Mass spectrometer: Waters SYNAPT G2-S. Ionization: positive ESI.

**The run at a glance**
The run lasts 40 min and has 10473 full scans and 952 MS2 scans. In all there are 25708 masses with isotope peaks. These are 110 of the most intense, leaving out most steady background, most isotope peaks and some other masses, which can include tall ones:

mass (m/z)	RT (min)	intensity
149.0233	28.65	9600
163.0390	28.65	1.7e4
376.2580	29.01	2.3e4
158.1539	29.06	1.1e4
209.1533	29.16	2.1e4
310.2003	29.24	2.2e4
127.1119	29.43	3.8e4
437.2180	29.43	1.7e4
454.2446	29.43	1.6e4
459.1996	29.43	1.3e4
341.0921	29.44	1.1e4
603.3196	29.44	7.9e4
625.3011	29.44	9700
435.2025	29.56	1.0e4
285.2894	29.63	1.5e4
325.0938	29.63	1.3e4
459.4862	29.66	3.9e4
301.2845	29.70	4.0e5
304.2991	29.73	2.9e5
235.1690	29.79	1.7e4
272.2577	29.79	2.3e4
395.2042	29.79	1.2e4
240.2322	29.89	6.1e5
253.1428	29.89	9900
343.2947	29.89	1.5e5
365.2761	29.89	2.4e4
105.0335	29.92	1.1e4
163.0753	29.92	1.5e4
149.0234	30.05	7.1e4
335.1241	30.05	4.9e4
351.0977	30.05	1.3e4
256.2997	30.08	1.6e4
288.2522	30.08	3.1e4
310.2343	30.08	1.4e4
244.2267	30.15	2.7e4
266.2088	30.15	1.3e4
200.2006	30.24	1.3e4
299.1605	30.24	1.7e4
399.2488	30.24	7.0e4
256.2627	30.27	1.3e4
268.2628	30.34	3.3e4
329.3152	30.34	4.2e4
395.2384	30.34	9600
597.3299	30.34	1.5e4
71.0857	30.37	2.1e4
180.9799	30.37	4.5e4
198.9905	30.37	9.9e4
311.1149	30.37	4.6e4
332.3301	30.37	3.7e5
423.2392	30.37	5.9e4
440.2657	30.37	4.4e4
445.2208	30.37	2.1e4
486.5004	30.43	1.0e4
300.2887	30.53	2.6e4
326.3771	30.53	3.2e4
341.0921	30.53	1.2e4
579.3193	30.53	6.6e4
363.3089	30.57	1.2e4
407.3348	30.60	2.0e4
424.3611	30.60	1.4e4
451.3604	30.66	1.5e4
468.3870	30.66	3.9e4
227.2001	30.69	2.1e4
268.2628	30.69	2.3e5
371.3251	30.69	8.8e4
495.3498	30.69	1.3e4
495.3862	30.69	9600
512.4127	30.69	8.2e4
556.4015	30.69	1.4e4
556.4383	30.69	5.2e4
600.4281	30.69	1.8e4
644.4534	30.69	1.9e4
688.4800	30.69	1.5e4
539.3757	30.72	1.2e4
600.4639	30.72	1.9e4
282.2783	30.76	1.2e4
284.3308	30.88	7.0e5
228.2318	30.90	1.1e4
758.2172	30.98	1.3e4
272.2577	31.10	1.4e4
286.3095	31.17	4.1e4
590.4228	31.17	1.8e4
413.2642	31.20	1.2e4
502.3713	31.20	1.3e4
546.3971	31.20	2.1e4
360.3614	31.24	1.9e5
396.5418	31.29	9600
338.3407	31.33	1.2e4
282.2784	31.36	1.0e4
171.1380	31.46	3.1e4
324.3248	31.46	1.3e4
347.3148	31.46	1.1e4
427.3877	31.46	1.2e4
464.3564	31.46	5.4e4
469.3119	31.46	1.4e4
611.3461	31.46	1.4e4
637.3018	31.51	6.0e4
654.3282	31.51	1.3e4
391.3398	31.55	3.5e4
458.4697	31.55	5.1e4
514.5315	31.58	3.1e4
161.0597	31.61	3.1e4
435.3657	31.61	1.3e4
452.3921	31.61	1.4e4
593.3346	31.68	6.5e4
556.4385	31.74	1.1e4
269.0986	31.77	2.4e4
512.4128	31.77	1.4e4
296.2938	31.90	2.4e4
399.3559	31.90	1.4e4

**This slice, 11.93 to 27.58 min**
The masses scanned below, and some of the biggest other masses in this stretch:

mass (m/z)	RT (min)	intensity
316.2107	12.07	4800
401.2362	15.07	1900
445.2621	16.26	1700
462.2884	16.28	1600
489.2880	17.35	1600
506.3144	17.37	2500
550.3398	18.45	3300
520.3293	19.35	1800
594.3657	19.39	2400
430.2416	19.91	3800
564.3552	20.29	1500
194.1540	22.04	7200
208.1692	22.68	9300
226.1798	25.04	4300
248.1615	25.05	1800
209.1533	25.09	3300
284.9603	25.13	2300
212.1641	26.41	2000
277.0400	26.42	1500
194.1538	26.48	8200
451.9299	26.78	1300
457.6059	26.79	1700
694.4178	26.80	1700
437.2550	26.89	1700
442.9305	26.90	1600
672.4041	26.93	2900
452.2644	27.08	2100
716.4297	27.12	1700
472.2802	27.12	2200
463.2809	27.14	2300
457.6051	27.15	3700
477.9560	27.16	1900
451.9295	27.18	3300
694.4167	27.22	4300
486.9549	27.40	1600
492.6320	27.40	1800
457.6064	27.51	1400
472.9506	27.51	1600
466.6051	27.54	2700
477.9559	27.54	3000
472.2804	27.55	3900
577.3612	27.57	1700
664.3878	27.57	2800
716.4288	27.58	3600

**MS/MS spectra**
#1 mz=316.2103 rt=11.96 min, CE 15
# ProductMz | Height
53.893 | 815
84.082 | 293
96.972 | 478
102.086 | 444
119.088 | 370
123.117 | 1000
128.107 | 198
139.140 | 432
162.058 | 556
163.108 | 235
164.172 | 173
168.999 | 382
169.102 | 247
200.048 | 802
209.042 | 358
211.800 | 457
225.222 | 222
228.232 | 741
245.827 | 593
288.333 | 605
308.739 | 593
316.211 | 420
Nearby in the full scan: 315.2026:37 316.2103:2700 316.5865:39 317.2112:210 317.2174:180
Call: Tentative composition C16H30NO5+. This spectrum alone may not be enough to confirm it. Much of the strong signal is not assigned to this ion.

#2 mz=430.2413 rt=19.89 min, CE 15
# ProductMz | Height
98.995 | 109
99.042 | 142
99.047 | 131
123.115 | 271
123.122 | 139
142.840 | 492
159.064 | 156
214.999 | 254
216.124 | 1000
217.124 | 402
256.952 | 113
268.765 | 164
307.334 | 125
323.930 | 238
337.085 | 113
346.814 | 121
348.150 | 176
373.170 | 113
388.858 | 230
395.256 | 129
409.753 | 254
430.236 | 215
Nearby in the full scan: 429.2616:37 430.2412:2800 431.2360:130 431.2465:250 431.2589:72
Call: The ion is C21H36NO8+. This scan alone may not settle the call. Much of the strong signal is not assigned to this ion.

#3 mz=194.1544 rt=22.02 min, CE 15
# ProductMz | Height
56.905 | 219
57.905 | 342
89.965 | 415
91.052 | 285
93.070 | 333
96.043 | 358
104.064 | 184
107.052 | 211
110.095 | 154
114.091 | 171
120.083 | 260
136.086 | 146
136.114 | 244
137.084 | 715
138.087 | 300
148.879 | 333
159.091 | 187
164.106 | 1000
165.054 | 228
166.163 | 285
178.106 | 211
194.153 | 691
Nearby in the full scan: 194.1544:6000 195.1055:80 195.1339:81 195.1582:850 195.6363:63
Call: Tentative composition C12H20NO+. (p = 0.68).
Assigned peaks: m/z 91.052 C7H7+ | m/z 93.070 C7H9+ | m/z 96.043 C5H6NO+ loss of C7H14 | m/z 110.095 C7H12N+ loss of C5H8O | m/z 114.091 C6H12NO+ loss of C6H8 | m/z 164.106 C10H14NO+ loss of C2H6 | m/z 194.153 C12H20NO+ precursor

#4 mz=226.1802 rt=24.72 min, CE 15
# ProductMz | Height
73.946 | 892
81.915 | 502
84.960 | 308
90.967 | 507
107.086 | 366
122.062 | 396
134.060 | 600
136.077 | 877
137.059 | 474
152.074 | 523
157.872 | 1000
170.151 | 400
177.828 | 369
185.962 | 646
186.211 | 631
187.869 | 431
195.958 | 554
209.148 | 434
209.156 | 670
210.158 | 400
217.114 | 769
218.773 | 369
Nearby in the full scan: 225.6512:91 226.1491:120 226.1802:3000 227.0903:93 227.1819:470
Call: Tentative composition C13H24NO2+. Much of the strong signal is not assigned to this ion.

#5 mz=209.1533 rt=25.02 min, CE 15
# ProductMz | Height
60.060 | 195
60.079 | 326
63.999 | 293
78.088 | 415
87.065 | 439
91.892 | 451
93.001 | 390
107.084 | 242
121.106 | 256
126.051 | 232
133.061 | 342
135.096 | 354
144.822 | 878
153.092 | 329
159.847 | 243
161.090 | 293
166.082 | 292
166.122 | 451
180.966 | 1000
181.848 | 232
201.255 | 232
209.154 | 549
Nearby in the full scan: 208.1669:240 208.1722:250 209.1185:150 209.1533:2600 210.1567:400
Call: This mass peaks at the same time as that of scan 4, and together they fit one molecule, C13H23NO2, as [M+H]+ there and [M+H-NH3]+ here. Going by this scan only: Neutral losses: C4H8 to 153.092. Fragments with one fitting formula: 60.079 C3H10N+.

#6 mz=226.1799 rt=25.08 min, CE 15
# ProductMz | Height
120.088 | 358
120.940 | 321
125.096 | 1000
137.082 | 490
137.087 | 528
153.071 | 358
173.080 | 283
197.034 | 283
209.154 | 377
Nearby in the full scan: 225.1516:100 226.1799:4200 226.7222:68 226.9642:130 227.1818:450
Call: Tentative composition C13H24NO2+. Much of the strong signal is not assigned to this ion.

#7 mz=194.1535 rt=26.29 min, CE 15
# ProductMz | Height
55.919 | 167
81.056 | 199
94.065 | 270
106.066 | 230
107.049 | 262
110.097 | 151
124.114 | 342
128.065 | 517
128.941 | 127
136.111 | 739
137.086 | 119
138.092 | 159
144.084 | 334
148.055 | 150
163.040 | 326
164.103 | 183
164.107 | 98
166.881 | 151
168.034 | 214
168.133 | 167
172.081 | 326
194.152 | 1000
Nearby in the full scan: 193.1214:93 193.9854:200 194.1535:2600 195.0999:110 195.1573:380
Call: Neutral losses: C4H8 to 138.092. Fragments with one fitting formula: 110.097 C7H12N+.

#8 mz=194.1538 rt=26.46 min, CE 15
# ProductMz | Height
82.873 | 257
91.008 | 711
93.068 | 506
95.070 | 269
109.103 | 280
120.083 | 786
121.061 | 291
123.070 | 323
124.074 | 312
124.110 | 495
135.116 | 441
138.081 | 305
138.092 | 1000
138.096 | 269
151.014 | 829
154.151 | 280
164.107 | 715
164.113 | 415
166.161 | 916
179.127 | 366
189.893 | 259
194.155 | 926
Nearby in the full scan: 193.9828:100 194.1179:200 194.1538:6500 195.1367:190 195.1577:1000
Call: Tentative composition C12H20NO+. Much of the strong signal is not assigned to this ion.

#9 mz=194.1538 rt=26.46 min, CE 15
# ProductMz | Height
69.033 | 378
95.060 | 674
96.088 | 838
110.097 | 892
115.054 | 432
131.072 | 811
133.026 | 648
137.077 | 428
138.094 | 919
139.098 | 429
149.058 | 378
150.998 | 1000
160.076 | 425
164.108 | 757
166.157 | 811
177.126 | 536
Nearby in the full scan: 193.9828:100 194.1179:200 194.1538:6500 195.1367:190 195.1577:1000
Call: Tentative composition C12H20NO+. This scan alone may not settle the call. Much of the strong signal is not assigned to this ion.

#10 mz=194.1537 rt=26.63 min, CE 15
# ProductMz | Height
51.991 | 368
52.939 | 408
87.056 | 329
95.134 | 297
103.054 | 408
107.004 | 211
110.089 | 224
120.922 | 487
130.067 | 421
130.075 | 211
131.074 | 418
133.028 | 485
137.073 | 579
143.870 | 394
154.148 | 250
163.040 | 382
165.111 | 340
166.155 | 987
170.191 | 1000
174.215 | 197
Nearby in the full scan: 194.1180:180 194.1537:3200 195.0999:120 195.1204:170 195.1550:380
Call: Tentative composition C12H20NO+. This scan alone may not settle the call. Much of the strong signal is not assigned to this ion.

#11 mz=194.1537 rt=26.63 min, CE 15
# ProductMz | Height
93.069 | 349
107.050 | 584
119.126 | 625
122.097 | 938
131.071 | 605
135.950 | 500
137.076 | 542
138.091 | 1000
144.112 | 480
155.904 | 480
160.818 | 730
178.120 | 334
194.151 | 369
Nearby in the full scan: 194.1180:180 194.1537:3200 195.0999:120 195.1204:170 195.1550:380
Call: Tentative composition C12H20NO+. This scan alone may not settle the call. Much of the strong signal is not assigned to this ion.

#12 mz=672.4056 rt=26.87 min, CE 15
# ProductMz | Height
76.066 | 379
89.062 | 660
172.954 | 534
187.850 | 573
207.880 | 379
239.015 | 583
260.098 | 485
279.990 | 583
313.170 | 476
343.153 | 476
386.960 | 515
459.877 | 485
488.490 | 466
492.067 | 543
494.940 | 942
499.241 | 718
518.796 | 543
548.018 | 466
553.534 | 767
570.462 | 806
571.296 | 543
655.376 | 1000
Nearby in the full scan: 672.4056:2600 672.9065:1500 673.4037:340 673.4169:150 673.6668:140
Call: Reads as multiply charged ion. Another ion of the same compound would help confirm this. (p = 0.90)

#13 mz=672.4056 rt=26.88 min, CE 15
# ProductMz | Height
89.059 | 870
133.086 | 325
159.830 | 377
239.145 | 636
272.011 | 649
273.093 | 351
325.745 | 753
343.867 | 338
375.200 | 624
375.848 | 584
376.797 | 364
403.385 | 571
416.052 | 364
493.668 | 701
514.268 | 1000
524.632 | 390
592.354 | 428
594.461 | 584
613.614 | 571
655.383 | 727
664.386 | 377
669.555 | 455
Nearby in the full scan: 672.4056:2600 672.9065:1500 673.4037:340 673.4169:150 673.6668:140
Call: Reads as multiply charged ion. Another ion of the same compound would help confirm this. (p = 0.90)

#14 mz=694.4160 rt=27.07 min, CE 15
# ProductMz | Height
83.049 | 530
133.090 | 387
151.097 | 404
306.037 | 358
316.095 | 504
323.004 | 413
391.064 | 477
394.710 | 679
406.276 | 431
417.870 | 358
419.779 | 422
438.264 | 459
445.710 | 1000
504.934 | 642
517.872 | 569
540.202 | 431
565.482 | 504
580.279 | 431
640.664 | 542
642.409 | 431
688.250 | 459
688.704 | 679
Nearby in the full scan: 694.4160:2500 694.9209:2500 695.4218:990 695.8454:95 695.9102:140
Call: Reads as multiply charged ion. Another ion of the same compound would help confirm this. (p = 0.90) The spectrum may be mixed.

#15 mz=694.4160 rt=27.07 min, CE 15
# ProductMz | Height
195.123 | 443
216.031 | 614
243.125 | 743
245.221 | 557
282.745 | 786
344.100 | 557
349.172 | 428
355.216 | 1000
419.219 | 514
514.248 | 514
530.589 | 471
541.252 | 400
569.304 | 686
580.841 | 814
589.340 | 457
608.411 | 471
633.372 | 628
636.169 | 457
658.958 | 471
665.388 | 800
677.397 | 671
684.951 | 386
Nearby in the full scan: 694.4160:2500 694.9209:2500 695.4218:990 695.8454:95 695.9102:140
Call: Reads as multiply charged ion. Another ion of the same compound would help confirm this. (p = 0.90) The spectrum may be mixed.

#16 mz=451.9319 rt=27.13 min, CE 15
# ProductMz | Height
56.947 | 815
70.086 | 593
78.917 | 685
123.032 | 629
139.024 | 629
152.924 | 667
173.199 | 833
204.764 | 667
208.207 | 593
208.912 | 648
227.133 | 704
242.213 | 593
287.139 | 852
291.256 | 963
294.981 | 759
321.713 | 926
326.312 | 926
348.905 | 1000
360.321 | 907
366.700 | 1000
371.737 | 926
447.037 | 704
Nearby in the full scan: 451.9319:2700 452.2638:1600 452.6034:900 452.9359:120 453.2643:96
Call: Reads as multiply charged ion. Another ion of the same compound would help confirm this. (p = 0.90) The spectrum may be mixed.

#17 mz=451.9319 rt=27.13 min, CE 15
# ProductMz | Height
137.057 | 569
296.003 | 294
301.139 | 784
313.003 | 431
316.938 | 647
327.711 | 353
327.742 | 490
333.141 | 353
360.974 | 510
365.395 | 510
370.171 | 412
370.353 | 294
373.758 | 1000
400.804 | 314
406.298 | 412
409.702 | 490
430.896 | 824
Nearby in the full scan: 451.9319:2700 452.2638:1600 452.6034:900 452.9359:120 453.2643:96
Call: Reads as multiply charged ion. Another ion of the same compound would help confirm this. (p = 0.90) The spectrum may be mixed.

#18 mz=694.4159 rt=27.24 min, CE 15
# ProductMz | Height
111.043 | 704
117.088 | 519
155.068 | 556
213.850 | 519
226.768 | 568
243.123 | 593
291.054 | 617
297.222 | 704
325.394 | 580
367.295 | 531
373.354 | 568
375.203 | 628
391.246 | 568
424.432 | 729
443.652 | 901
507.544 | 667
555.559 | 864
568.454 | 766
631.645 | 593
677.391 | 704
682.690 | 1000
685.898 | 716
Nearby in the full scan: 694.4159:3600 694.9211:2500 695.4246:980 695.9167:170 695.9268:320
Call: Reads as multiply charged ion. Another ion of the same compound would help confirm this. (p = 0.90)

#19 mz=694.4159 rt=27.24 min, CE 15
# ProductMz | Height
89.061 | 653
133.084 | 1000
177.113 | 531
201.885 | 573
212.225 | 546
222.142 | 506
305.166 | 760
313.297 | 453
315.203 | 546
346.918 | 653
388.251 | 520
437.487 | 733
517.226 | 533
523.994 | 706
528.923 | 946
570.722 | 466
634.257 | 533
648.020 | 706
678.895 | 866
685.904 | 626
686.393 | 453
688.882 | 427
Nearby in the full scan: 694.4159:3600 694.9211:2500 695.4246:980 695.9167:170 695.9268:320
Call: Reads as multiply charged ion. Another ion of the same compound would help confirm this. (p = 0.90)

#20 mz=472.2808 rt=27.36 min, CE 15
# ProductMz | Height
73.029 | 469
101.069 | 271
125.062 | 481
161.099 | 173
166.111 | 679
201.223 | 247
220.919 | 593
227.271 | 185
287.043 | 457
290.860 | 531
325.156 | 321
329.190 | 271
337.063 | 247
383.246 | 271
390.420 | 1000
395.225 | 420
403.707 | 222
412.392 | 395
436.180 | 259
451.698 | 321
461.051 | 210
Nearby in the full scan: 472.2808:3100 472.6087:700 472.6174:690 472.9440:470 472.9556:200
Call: Fragments with one fitting formula: 101.069 C4H9N2O+, 73.029 C3H5O2+.

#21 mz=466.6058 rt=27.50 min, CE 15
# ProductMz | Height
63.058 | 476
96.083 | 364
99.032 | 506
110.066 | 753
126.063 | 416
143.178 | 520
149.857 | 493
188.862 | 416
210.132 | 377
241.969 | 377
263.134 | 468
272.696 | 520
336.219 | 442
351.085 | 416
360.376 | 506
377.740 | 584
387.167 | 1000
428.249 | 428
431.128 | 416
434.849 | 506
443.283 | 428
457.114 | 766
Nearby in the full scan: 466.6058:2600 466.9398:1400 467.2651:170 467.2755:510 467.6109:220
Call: Reads as multiply charged ion. Another ion of the same compound would help confirm this. (p = 0.90) The spectrum may be mixed.

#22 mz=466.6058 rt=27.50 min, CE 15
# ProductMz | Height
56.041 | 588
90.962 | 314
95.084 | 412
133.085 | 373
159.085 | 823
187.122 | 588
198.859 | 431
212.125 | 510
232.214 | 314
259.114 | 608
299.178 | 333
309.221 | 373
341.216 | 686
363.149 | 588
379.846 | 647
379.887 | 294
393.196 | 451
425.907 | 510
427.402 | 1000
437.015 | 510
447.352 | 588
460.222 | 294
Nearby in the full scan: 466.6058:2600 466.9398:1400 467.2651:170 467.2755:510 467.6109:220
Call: Reads as multiply charged ion. Another ion of the same compound would help confirm this. (p = 0.90) The spectrum may be mixed.

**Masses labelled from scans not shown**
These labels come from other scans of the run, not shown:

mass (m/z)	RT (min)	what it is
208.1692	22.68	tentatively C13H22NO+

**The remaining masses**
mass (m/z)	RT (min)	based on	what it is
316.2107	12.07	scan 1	tentatively C16H30NO5+ (the spectrum may be mixed)
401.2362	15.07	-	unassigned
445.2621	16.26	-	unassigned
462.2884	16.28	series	probably a PEG-type polymer or detergent, one of a series 44.026 Da apart in neutral mass
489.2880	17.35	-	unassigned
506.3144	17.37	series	probably a PEG-type polymer or detergent, one of a series 44.026 Da apart in neutral mass
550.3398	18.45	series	probably a PEG-type polymer or detergent, one of a series 44.026 Da apart in neutral mass
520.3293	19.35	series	probably a PEG-type polymer or detergent, one of a series 44.026 Da apart in neutral mass
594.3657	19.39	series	probably a PEG-type polymer or detergent, one of a series 44.026 Da apart in neutral mass
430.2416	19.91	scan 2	probably C21H36NO8+ (the spectrum may be mixed)
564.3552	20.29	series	probably a PEG-type polymer or detergent, one of a series 44.026 Da apart in neutral mass
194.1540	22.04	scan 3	tentatively C12H20NO+
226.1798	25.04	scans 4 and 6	tentatively C13H24NO2+ (the spectrum may be mixed), which with 248.1615 and 209.1533 fits [M+H]+ of C13H23NO2
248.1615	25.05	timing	probably [M+Na]+ of the molecule that gives 226.1798 (tentatively C13H23NO2)
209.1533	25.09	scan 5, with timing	probably [M+H-NH3]+ of the molecule that gives 226.1798 (tentatively C13H23NO2)
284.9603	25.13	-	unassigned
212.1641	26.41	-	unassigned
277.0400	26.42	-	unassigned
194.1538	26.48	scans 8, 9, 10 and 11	tentatively C12H20NO+ (the spectrum may be mixed)
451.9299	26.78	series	probably a PEG-type polymer or detergent, one of a series 44.026 Da apart in neutral mass
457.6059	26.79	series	probably a PEG-type polymer or detergent, one of a series 44.026 Da apart in neutral mass
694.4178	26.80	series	probably a PEG-type polymer or detergent, one of a series 44.026 Da apart in neutral mass
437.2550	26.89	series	probably a PEG-type polymer or detergent, one of a series 44.026 Da apart in neutral mass
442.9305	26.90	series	probably a PEG-type polymer or detergent, one of a series 44.026 Da apart in neutral mass
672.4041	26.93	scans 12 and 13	probably a multiply charged ion, in a PEG-type series, so probably a contaminant
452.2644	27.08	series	probably a PEG-type polymer or detergent, one of a series 44.026 Da apart in neutral mass
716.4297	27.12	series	probably a PEG-type polymer or detergent, one of a series 44.026 Da apart in neutral mass
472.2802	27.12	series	probably a PEG-type polymer or detergent, one of a series 44.026 Da apart in neutral mass
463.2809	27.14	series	probably a PEG-type polymer or detergent, one of a series 44.026 Da apart in neutral mass
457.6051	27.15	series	probably a PEG-type polymer or detergent, one of a series 44.026 Da apart in neutral mass
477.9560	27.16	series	probably a PEG-type polymer or detergent, one of a series 44.026 Da apart in neutral mass
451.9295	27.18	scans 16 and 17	probably a multiply charged ion, in a PEG-type series, so probably a contaminant
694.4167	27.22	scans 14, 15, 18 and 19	probably a multiply charged ion, in a PEG-type series, so probably a contaminant
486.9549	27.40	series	probably a PEG-type polymer or detergent, one of a series 44.026 Da apart in neutral mass
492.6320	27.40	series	probably a PEG-type polymer or detergent, one of a series 44.026 Da apart in neutral mass
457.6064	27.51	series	probably a PEG-type polymer or detergent, one of a series 44.026 Da apart in neutral mass
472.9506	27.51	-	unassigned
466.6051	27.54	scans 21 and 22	probably a multiply charged ion, in a PEG-type series, so probably a contaminant
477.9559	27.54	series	probably a PEG-type polymer or detergent, one of a series 44.026 Da apart in neutral mass
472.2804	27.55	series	probably a PEG-type polymer or detergent, one of a series 44.026 Da apart in neutral mass
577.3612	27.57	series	probably a PEG-type polymer or detergent, one of a series 44.026 Da apart in neutral mass
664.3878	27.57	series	probably a PEG-type polymer or detergent, one of a series 44.026 Da apart in neutral mass
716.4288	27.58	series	probably a PEG-type polymer or detergent, one of a series 44.026 Da apart in neutral mass

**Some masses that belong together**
- At 25.04 min, 3 masses probably come from one molecule, C13H23NO2: 226.1798 [M+H]+, 248.1615 [M+Na]+ and 209.1533 [M+H-NH3]+.